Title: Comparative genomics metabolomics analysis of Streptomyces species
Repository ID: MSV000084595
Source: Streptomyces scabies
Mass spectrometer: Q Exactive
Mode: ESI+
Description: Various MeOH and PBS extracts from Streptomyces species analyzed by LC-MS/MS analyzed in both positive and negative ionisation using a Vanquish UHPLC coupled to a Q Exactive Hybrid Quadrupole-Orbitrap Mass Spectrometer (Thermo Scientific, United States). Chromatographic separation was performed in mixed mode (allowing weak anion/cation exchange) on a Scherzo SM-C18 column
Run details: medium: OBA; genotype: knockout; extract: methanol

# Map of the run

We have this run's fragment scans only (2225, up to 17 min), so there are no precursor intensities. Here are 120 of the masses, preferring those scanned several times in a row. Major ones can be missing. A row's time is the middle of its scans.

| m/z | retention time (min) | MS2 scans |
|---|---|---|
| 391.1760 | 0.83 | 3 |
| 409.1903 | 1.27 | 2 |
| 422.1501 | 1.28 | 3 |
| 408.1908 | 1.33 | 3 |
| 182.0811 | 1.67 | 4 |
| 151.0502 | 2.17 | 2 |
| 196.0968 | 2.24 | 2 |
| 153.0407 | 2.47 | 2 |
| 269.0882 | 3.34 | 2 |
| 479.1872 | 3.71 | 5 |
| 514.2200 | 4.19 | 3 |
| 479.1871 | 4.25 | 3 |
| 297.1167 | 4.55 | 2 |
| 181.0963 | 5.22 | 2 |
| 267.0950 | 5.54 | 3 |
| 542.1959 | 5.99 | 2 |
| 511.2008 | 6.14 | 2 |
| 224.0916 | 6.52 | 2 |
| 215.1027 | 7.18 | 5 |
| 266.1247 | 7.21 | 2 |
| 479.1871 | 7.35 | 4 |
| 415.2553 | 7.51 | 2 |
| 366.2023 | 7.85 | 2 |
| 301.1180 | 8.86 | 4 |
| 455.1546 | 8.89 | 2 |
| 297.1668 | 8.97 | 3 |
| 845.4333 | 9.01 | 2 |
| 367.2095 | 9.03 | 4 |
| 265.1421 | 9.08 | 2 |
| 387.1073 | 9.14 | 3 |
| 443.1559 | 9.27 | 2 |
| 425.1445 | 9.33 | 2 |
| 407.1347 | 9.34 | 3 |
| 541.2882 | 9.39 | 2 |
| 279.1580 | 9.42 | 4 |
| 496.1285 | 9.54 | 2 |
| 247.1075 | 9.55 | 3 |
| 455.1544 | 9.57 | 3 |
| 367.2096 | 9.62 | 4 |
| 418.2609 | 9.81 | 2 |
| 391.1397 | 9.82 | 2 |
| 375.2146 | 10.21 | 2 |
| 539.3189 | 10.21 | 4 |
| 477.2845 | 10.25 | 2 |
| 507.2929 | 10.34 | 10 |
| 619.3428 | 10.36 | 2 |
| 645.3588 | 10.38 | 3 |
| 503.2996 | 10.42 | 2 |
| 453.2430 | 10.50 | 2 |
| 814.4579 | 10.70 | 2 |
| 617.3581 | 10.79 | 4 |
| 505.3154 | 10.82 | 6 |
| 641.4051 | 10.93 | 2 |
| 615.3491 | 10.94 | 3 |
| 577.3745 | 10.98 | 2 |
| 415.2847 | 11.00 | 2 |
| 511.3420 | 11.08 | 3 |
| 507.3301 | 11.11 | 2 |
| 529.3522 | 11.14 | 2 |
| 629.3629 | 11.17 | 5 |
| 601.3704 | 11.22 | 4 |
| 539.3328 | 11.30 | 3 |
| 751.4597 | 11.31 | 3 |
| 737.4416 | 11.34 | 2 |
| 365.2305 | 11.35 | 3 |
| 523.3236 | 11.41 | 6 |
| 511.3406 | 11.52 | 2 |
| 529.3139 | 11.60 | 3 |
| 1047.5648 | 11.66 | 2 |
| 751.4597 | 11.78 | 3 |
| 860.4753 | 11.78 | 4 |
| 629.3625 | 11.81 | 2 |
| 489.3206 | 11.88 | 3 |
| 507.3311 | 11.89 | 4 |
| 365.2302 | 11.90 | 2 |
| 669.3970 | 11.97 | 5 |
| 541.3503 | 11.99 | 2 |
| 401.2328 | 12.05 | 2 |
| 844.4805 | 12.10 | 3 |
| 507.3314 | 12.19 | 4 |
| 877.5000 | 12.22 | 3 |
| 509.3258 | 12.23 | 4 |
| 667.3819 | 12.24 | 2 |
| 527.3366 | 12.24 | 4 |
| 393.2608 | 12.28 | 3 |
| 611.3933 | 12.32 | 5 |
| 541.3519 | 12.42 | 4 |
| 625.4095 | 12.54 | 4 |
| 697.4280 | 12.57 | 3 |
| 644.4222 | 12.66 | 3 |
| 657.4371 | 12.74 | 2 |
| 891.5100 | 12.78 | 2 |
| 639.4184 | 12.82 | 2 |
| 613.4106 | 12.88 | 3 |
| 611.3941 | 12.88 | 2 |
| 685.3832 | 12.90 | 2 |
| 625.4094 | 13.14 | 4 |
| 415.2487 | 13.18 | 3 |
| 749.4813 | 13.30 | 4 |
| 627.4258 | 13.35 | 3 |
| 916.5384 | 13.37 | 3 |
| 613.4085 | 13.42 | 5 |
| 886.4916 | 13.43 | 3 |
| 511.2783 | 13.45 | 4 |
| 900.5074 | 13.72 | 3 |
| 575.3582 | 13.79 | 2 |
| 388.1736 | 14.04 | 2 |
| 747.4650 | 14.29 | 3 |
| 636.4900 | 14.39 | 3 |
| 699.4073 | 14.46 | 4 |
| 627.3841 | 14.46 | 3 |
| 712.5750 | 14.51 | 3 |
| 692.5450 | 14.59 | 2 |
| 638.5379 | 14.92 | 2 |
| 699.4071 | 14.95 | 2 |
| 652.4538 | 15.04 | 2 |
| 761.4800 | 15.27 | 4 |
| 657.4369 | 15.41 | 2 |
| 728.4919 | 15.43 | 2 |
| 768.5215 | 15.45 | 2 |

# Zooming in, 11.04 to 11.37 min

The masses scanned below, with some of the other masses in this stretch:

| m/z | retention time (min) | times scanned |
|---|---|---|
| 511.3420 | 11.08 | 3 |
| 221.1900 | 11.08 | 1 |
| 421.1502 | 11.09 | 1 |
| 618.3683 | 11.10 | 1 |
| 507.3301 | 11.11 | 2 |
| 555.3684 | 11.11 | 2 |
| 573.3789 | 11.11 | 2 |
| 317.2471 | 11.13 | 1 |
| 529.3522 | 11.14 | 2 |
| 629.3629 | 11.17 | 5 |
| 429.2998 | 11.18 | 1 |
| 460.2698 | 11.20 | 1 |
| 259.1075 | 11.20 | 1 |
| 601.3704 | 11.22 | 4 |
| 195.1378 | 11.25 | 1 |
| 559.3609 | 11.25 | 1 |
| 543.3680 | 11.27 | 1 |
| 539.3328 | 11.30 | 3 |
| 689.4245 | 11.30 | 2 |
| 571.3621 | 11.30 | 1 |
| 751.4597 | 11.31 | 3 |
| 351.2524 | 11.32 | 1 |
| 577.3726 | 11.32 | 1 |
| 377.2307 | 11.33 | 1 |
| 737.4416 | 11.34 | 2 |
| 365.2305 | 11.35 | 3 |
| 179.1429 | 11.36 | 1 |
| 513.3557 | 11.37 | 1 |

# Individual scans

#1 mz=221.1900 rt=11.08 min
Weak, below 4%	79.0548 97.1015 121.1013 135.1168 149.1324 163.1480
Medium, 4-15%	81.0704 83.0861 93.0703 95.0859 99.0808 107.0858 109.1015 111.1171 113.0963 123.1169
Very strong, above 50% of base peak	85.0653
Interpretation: Ion formula C15H25O+; adduct and structure open.
Peaks: m/z 123.1169 C9H15+ loss of C6H10O; m/z 113.0963 C7H13O+; m/z 111.1171 C8H15+; m/z 109.1015 C8H13+; m/z 107.0858 C8H11+; m/z 99.0808 C6H11O+; m/z 95.0859 C7H11+; m/z 93.0703 C7H9+; m/z 85.0653 C5H9O+; m/z 83.0861 C6H11+; m/z 81.0704 C6H9+

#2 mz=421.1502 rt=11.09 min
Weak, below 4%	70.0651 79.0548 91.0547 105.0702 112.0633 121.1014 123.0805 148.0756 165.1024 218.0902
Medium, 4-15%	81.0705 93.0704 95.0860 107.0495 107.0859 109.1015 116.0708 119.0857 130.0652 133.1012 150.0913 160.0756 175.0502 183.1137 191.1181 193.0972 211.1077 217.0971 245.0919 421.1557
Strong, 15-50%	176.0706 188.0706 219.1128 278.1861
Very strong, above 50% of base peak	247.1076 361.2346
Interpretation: Likely formula C22H20N4O5 ([M+H]+, ion C22H21N4O5+). Class: Carboxylic acids and derivatives.
Peaks: m/z 421.1557 C22H21N4O5+ precursor; m/z 247.1076 C13H15N2O3+; m/z 245.0919 C13H13N2O3+; m/z 219.1128 C12H15N2O2+; m/z 217.0971 C12H13N2O2+; m/z 211.1077 C10H15N2O3+; m/z 193.0972 C10H13N2O2+; m/z 191.1181 C11H15N2O+; m/z 188.0706 C11H10NO2+; m/z 176.0706 C10H10NO2+; m/z 175.0502 C9H7N2O2+; m/z 160.0756 C10H10NO+; m/z 150.0913 C9H12NO+; m/z 133.1012 C10H13+; m/z 130.0652 C9H8N+; m/z 119.0857 C9H11+; m/z 116.0708 C5H10NO2+; m/z 109.1015 C8H13+; m/z 107.0859 C8H11+; m/z 107.0495 C7H7O+; m/z 95.0860 C7H11+; m/z 93.0704 C7H9+; m/z 81.0705 C6H9+
Ranked candidates: 19% CN1C(=O)C(Cc2c[nH]c3cccc([N+](=O)[O-])c23)N(C)C(=O)C1=Cc1cccc(O)c1 as [M+H]+ (in silico); 6% Thaxtomin A, CN1C(=O)C(O)(Cc2cccc(O)c2)N(C)C(=O)C1Cc1c[nH]c2cccc([N+](=O)[O-])c12 as [M+H-H2O]+; 75% something else

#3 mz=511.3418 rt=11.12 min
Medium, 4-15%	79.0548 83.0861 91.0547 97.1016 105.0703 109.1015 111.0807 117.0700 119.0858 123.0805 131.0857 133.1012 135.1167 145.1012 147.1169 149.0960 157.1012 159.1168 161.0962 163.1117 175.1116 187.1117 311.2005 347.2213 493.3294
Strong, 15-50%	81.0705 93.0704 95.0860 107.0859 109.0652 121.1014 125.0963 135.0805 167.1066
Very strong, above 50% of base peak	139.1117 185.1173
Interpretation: Ion formula C32H47O5+; adduct and structure open.
Peaks: m/z 347.2213 C21H31O4+; m/z 311.2005 C21H27O2+; m/z 187.1117 C13H15O+; m/z 185.1173 C10H17O3+; m/z 175.1116 C12H15O+; m/z 167.1066 C10H15O2+; m/z 163.1117 C11H15O+; m/z 161.0962 C11H13O+; m/z 159.1168 C12H15+; m/z 157.1012 C12H13+; m/z 149.0960 C10H13O+; m/z 147.1169 C11H15+; m/z 145.1012 C11H13+; m/z 139.1117 C9H15O+; m/z 135.1167 C10H15+; m/z 135.0805 C9H11O+; m/z 133.1012 C10H13+; m/z 131.0857 C10H11+; m/z 125.0963 C8H13O+; m/z 123.0805 C8H11O+; m/z 121.1014 C9H13+; m/z 119.0858 C9H11+; m/z 117.0700 C9H9+; m/z 111.0807 C7H11O+; m/z 109.1015 C8H13+; m/z 109.0652 C7H9O+; m/z 107.0859 C8H11+; m/z 105.0703 C8H9+; m/z 97.1016 C7H13+; m/z 95.0860 C7H11+; m/z 93.0704 C7H9+; m/z 91.0547 C7H7+; m/z 83.0861 C6H11+; m/z 81.0705 C6H9+; m/z 79.0548 C6H7+

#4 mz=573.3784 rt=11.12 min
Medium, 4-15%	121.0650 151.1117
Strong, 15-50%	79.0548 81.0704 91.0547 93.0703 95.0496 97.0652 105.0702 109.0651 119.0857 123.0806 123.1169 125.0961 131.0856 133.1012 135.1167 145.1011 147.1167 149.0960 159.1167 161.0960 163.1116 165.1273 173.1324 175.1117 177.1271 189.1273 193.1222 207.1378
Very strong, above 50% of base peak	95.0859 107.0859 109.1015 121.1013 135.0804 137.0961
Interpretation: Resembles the [M+H-H2O]+ spectrum of alisol A 24-acetate (CC(=O)OC(C(O)CC(C)C1=C2CC(O)C3C4(C)CCC(=O)C(C)(C)C4CCC3(C)C2(C)CC1)C(C)(C)O, m/z 515.3731); the precursor differs by +C2H2O2. Ion formula C34H53O7+. Treat the relationship as a lead only.
Peaks: m/z 207.1378 C13H19O2+; m/z 193.1222 C12H17O2+; m/z 177.1271 C12H17O+; m/z 173.1324 C13H17+; m/z 163.1116 C11H15O+; m/z 159.1167 C12H15+; m/z 151.1117 C10H15O+; m/z 149.0960 C10H13O+; m/z 147.1167 C11H15+; m/z 145.1011 C11H13+; m/z 137.0961 C9H13O+; m/z 135.1167 C10H15+; m/z 135.0804 C9H11O+; m/z 133.1012 C10H13+; m/z 131.0856 C10H11+; m/z 125.0961 C8H13O+; m/z 123.1169 C9H15+; m/z 123.0806 C8H11O+; m/z 121.1013 C9H13+; m/z 119.0857 C9H11+; m/z 109.1015 C8H13+; m/z 109.0651 C7H9O+; m/z 107.0859 C8H11+; m/z 105.0702 C8H9+; m/z 97.0652 C6H9O+; m/z 95.0859 C7H11+; m/z 93.0703 C7H9+; m/z 91.0547 C7H7+; m/z 81.0704 C6H9+; m/z 79.0548 C6H7+

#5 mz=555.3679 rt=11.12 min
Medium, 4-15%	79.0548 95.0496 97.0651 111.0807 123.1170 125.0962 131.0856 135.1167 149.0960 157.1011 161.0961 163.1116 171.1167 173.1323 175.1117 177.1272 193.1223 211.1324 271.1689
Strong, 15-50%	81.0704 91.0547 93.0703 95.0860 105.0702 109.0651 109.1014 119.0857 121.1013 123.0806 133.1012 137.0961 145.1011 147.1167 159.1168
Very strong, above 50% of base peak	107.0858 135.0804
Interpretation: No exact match. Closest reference: Cucurbitacin IIb, CC(C)(O)CCC(=O)C(C)(O)C1C(O)CC2(C)C3CC=C4C(CC(O)C(O)C4(C)C)C3(C)C(=O)CC12C ([M+H-2H2O]+ 485.3262), shifted by +70.0419 (+C4H6O). Ion formula C34H51O6+. The formula is firmer than the structure.
Peaks: m/z 271.1689 C18H23O2+; m/z 193.1223 C12H17O2+; m/z 177.1272 C12H17O+; m/z 175.1117 C12H15O+; m/z 173.1323 C13H17+; m/z 171.1167 C13H15+; m/z 163.1116 C11H15O+; m/z 161.0961 C11H13O+; m/z 159.1168 C12H15+; m/z 157.1011 C12H13+; m/z 149.0960 C10H13O+; m/z 147.1167 C11H15+; m/z 145.1011 C11H13+; m/z 137.0961 C9H13O+; m/z 135.0804 C9H11O+; m/z 133.1012 C10H13+; m/z 131.0856 C10H11+; m/z 125.0962 C8H13O+; m/z 123.0806 C8H11O+; m/z 121.1013 C9H13+; m/z 119.0857 C9H11+; m/z 111.0807 C7H11O+; m/z 109.1014 C8H13+; m/z 109.0651 C7H9O+; m/z 107.0858 C8H11+; m/z 105.0702 C8H9+; m/z 97.0651 C6H9O+; m/z 95.0860 C7H11+; m/z 95.0496 C6H7O+; m/z 93.0703 C7H9+; m/z 91.0547 C7H7+; m/z 81.0704 C6H9+; m/z 79.0548 C6H7+

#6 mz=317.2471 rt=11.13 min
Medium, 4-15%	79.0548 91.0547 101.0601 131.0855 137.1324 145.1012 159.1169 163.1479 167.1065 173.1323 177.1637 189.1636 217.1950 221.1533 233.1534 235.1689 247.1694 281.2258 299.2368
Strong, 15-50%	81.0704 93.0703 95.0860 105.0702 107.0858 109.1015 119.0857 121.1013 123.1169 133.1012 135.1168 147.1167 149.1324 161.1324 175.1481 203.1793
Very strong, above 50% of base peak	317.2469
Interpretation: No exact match. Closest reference: FA 22:5 ([M+H]+ 331.2632), shifted by -14.0157 (-CH2). So [M+H]+ of C21H32O2. Likely change: one CH2 fewer (demethylated form or lower homolog). Treat the relationship as a lead only.
Peaks: m/z 317.2469 C21H33O2+ precursor; m/z 299.2368 C21H31O+ loss of H2O; m/z 247.1694 C16H23O2+ loss of C5H10; m/z 235.1689 C15H23O2+ loss of C6H10; m/z 233.1534 C15H21O2+ loss of C6H12; m/z 221.1533 C14H21O2+ loss of C7H12; m/z 217.1950 C16H25+; m/z 203.1793 C15H23+; m/z 189.1636 C14H21+; m/z 175.1481 C13H19+; m/z 173.1323 C13H17+; m/z 163.1479 C12H19+; m/z 161.1324 C12H17+; m/z 159.1169 C12H15+; m/z 149.1324 C11H17+; m/z 147.1167 C11H15+; m/z 145.1012 C11H13+; m/z 137.1324 C10H17+; m/z 135.1168 C10H15+; m/z 133.1012 C10H13+; m/z 131.0855 C10H11+; m/z 123.1169 C9H15+; m/z 121.1013 C9H13+; m/z 119.0857 C9H11+; m/z 109.1015 C8H13+; m/z 107.0858 C8H11+; m/z 105.0702 C8H9+; m/z 95.0860 C7H11+; m/z 93.0703 C7H9+; m/z 91.0547 C7H7+; m/z 81.0704 C6H9+; m/z 79.0548 C6H7+

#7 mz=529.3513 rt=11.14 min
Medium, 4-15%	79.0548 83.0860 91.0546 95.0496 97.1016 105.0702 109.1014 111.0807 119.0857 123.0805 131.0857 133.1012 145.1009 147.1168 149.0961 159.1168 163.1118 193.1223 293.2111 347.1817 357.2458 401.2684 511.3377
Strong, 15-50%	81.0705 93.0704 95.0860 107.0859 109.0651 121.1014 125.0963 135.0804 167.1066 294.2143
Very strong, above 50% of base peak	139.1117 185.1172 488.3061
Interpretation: Ion formula C32H49O6+; adduct and structure open.
Peaks: m/z 401.2684 C25H37O4+; m/z 293.2111 C18H29O3+; m/z 193.1223 C12H17O2+; m/z 185.1172 C10H17O3+; m/z 167.1066 C10H15O2+; m/z 163.1118 C11H15O+; m/z 159.1168 C12H15+; m/z 149.0961 C10H13O+; m/z 147.1168 C11H15+; m/z 145.1009 C11H13+; m/z 139.1117 C9H15O+; m/z 135.0804 C9H11O+; m/z 133.1012 C10H13+; m/z 131.0857 C10H11+; m/z 125.0963 C8H13O+; m/z 123.0805 C8H11O+; m/z 121.1014 C9H13+; m/z 119.0857 C9H11+; m/z 111.0807 C7H11O+; m/z 109.1014 C8H13+; m/z 109.0651 C7H9O+; m/z 107.0859 C8H11+; m/z 105.0702 C8H9+; m/z 97.1016 C7H13+; m/z 95.0860 C7H11+; m/z 95.0496 C6H7O+; m/z 93.0704 C7H9+; m/z 91.0546 C7H7+; m/z 83.0860 C6H11+; m/z 81.0705 C6H9+; m/z 79.0548 C6H7+

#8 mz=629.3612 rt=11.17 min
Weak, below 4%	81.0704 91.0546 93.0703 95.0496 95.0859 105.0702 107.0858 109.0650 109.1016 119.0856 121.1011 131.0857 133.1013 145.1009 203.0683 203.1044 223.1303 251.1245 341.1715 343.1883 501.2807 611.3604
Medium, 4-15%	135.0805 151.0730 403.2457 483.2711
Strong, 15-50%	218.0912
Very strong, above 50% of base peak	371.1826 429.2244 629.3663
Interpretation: Small ions: 135.0805 C9H11O+, 107.0858 C8H11+.

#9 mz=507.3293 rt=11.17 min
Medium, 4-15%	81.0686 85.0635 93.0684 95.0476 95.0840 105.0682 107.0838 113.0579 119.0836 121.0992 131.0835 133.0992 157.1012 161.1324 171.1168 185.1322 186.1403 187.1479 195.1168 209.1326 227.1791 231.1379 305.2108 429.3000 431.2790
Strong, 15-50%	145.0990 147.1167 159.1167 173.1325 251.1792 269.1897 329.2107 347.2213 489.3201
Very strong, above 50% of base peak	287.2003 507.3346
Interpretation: Likely formula C29H46O7 ([M+H]+, ion C29H47O7+).
Peaks: m/z 507.3346 C29H47O7+ precursor; m/z 431.2790 C26H39O5+ loss of C3H8O2; m/z 429.3000 C27H41O4+ loss of C2H6O3; m/z 347.2213 C21H31O4+; m/z 329.2107 C21H29O3+; m/z 305.2108 C19H29O3+; m/z 287.2003 C19H27O2+; m/z 269.1897 C19H25O+; m/z 251.1792 C19H23+; m/z 231.1379 C15H19O2+; m/z 227.1791 C17H23+; m/z 209.1326 C16H17+; m/z 195.1168 C15H15+; m/z 187.1479 C14H19+; m/z 185.1322 C14H17+; m/z 173.1325 C13H17+; m/z 171.1168 C13H15+; m/z 161.1324 C12H17+; m/z 159.1167 C12H15+; m/z 157.1012 C12H13+; m/z 147.1167 C11H15+

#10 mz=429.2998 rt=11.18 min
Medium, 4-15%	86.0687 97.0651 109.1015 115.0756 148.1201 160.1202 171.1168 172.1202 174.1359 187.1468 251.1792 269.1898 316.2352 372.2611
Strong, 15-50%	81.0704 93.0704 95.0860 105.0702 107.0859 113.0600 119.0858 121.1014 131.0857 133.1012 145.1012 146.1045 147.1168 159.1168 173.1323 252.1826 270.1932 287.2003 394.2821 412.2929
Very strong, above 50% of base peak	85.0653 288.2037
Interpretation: Likely formula C27H40O4 ([M+H]+, ion C27H41O4+).
Peaks: m/z 287.2003 C19H27O2+; m/z 269.1898 C19H25O+; m/z 251.1792 C19H23+; m/z 173.1323 C13H17+; m/z 171.1168 C13H15+; m/z 159.1168 C12H15+; m/z 147.1168 C11H15+; m/z 145.1012 C11H13+; m/z 133.1012 C10H13+; m/z 131.0857 C10H11+; m/z 121.1014 C9H13+; m/z 119.0858 C9H11+; m/z 115.0756 C6H11O2+; m/z 113.0600 C6H9O2+; m/z 109.1015 C8H13+; m/z 107.0859 C8H11+; m/z 105.0702 C8H9+; m/z 97.0651 C6H9O+; m/z 95.0860 C7H11+; m/z 93.0704 C7H9+; m/z 85.0653 C5H9O+; m/z 81.0704 C6H9+

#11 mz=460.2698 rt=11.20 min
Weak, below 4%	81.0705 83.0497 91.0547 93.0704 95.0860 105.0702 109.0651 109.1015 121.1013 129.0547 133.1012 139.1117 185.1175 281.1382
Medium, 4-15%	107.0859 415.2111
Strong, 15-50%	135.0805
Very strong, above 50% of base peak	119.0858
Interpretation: Formula only (level 4): C25H35N5O2, [M+Na]+.
Peaks: m/z 415.2111 C23H28N4NaO2+ loss of C2H7N; m/z 135.0805 C9H11O+; m/z 119.0858 C9H11+; m/z 107.0859 C8H11+

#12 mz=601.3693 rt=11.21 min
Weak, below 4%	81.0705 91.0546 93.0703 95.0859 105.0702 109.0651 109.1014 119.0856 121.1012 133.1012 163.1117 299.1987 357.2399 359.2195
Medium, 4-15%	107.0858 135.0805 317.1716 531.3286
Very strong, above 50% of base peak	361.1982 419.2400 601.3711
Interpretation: Likely formula C33H54O8 ([M+Na]+, ion C33H54NaO8+).
Peaks: m/z 601.3711 C33H54NaO8+ precursor; m/z 531.3286 C29H48NaO7+ loss of C4H6O; m/z 419.2400 C22H36NaO6+; m/z 361.1982 C19H30NaO5+; m/z 135.0805 C9H11O+; m/z 107.0858 C8H11+; m/z 95.0859 C7H11+

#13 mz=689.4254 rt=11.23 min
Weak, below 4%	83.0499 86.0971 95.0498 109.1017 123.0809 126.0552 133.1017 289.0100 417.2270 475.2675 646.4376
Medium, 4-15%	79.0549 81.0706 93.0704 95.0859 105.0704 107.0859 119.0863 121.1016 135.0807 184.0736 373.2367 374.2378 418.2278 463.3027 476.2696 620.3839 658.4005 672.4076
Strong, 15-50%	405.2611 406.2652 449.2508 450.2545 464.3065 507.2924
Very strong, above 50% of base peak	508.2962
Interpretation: Small ions: 107.0859 C8H11+, 95.0859 C7H11+, 93.0704 C7H9+.

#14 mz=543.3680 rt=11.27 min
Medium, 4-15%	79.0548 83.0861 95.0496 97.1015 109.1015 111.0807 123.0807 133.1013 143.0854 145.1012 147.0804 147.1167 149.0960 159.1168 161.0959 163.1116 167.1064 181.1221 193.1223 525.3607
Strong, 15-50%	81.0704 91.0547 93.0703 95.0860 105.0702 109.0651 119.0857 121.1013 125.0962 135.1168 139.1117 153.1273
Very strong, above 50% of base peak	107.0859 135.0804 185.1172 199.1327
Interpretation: Ion formula C33H51O6+; adduct and structure open.
Peaks: m/z 199.1327 C11H19O3+; m/z 193.1223 C12H17O2+; m/z 185.1172 C10H17O3+; m/z 181.1221 C11H17O2+; m/z 167.1064 C10H15O2+; m/z 163.1116 C11H15O+; m/z 161.0959 C11H13O+; m/z 159.1168 C12H15+; m/z 153.1273 C10H17O+; m/z 149.0960 C10H13O+; m/z 147.1167 C11H15+; m/z 147.0804 C10H11O+; m/z 145.1012 C11H13+; m/z 143.0854 C11H11+; m/z 139.1117 C9H15O+; m/z 135.1168 C10H15+; m/z 135.0804 C9H11O+; m/z 133.1013 C10H13+; m/z 125.0962 C8H13O+; m/z 123.0807 C8H11O+; m/z 121.1013 C9H13+; m/z 119.0857 C9H11+; m/z 111.0807 C7H11O+; m/z 109.1015 C8H13+; m/z 109.0651 C7H9O+; m/z 107.0859 C8H11+; m/z 105.0702 C8H9+; m/z 97.1015 C7H13+; m/z 95.0860 C7H11+; m/z 95.0496 C6H7O+; m/z 93.0703 C7H9+; m/z 91.0547 C7H7+; m/z 83.0861 C6H11+; m/z 81.0704 C6H9+; m/z 79.0548 C6H7+

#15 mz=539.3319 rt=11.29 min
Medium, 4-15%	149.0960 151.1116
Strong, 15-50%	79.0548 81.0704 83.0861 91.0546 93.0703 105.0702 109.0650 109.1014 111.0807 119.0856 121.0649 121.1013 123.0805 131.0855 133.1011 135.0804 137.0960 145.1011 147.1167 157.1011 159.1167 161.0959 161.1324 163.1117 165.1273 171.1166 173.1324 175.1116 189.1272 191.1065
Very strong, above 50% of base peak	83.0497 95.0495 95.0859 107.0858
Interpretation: Best formula C31H48O6 as [M+Na]+; not identified further.
Peaks: m/z 191.1065 C12H15O2+; m/z 189.1272 C13H17O+; m/z 175.1116 C12H15O+; m/z 173.1324 C13H17+; m/z 171.1166 C13H15+; m/z 165.1273 C11H17O+; m/z 163.1117 C11H15O+; m/z 161.1324 C12H17+; m/z 161.0959 C11H13O+; m/z 159.1167 C12H15+; m/z 157.1011 C12H13+; m/z 151.1116 C10H15O+; m/z 149.0960 C10H13O+; m/z 147.1167 C11H15+; m/z 145.1011 C11H13+; m/z 137.0960 C9H13O+; m/z 135.0804 C9H11O+; m/z 133.1011 C10H13+; m/z 131.0855 C10H11+; m/z 123.0805 C8H11O+; m/z 121.1013 C9H13+; m/z 121.0649 C8H9O+; m/z 119.0856 C9H11+; m/z 111.0807 C7H11O+; m/z 109.1014 C8H13+; m/z 109.0650 C7H9O+; m/z 107.0858 C8H11+; m/z 105.0702 C8H9+; m/z 95.0859 C7H11+; m/z 95.0495 C6H7O+; m/z 93.0703 C7H9+; m/z 91.0546 C7H7+; m/z 83.0861 C6H11+; m/z 83.0497 C5H7O+; m/z 81.0704 C6H9+; m/z 79.0548 C6H7+

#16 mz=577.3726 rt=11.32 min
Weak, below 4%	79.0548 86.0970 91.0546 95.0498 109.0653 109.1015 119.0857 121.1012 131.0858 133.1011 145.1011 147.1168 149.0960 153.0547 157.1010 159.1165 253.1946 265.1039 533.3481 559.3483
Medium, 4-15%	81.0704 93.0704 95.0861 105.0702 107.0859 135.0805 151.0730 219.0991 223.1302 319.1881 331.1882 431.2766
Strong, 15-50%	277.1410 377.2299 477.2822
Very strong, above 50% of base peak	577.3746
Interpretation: Small ions: 157.1010 C12H13+, 153.0547 C8H9O3+, 149.0960 C10H13O+, 147.1168 C11H15+, 145.1011 C11H13+, 135.0805 C9H11O+, 133.1011 C10H13+, 131.0858 C10H11+, 121.1012 C9H13+, 119.0857 C9H11+, 109.1015 C8H13+, 109.0653 C7H9O+, 107.0859 C8H11+, 105.0702 C8H9+, 95.0861 C7H11+, 95.0498 C6H7O+, 93.0704 C7H9+, 91.0546 C7H7+, 86.0970 C5H12N+, 81.0704 C6H9+, 79.0548 C6H7+.

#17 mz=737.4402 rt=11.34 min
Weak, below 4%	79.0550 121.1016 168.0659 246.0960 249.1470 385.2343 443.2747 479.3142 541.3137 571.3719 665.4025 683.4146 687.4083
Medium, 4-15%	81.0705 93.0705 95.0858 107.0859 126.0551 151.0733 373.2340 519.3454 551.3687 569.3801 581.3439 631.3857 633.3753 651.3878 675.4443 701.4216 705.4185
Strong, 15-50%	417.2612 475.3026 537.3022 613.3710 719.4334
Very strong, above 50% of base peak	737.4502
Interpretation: Precursor loses 2 H2O to 701.4216. Small ions: 168.0659 C8H10NO3+, 126.0551 C6H8NO2+, 121.1016 C9H13+, 107.0859 C8H11+, 95.0858 C7H11+, 93.0705 C7H9+.

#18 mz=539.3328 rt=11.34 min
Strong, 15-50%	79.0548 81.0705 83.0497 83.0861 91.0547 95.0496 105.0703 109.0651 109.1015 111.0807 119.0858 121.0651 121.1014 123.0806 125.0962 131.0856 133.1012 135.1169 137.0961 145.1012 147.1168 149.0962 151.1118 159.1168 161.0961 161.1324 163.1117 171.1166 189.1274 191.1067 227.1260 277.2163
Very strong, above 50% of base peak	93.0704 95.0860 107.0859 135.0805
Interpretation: Ion C31H48NaO6+; neutral C31H48O6, RDBE 8; structure open.
Peaks: m/z 277.2163 C18H29O2+; m/z 227.1260 C10H20NaO4+; m/z 191.1067 C12H15O2+; m/z 189.1274 C13H17O+; m/z 171.1166 C13H15+; m/z 163.1117 C11H15O+; m/z 161.1324 C12H17+; m/z 161.0961 C11H13O+; m/z 159.1168 C12H15+; m/z 151.1118 C10H15O+; m/z 149.0962 C10H13O+; m/z 147.1168 C11H15+; m/z 145.1012 C11H13+; m/z 137.0961 C9H13O+; m/z 135.1169 C10H15+; m/z 135.0805 C9H11O+; m/z 133.1012 C10H13+; m/z 131.0856 C10H11+; m/z 125.0962 C8H13O+; m/z 123.0806 C8H11O+; m/z 121.1014 C9H13+; m/z 121.0651 C8H9O+; m/z 119.0858 C9H11+; m/z 111.0807 C7H11O+; m/z 109.1015 C8H13+; m/z 109.0651 C7H9O+; m/z 107.0859 C8H11+; m/z 105.0703 C8H9+; m/z 95.0860 C7H11+; m/z 95.0496 C6H7O+; m/z 93.0704 C7H9+; m/z 91.0547 C7H7+; m/z 83.0861 C6H11+; m/z 83.0497 C5H7O+; m/z 81.0705 C6H9+; m/z 79.0548 C6H7+

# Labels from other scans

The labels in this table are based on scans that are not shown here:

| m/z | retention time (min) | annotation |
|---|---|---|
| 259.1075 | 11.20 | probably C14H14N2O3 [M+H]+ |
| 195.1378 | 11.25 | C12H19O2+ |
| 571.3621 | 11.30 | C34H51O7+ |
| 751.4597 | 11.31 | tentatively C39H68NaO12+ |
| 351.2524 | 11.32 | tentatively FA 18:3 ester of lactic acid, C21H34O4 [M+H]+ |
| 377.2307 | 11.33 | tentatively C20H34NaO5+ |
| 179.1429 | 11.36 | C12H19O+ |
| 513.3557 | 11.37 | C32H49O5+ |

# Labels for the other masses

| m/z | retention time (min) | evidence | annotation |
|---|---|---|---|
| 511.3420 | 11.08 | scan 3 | C32H47O5+ |
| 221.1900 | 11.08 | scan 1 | C15H25O+ |
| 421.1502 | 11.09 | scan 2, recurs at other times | probably C22H20N4O5 [M+H]+ (perhaps background, or a peak's tail) |
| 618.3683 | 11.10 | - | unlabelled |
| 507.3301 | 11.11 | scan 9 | probably C29H46O7 [M+H]+ |
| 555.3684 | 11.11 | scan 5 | C34H51O6+ |
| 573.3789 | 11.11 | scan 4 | C34H53O7+ |
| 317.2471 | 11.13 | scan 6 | probably C21H32O2 [M+H]+ |
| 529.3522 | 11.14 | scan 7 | C32H49O6+ |
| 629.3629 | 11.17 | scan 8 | unlabelled |
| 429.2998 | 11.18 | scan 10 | probably C27H40O4 [M+H]+ |
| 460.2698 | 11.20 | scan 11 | probably C25H35N5O2 [M+Na]+ |
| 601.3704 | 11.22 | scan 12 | probably C33H54O8 [M+Na]+ |
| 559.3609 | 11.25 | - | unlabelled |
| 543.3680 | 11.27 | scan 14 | C33H51O6+ |
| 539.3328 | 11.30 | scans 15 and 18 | probably C31H48O6 [M+Na]+ |
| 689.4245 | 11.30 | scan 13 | unlabelled |
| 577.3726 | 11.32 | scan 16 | unlabelled |
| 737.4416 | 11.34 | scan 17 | unlabelled |
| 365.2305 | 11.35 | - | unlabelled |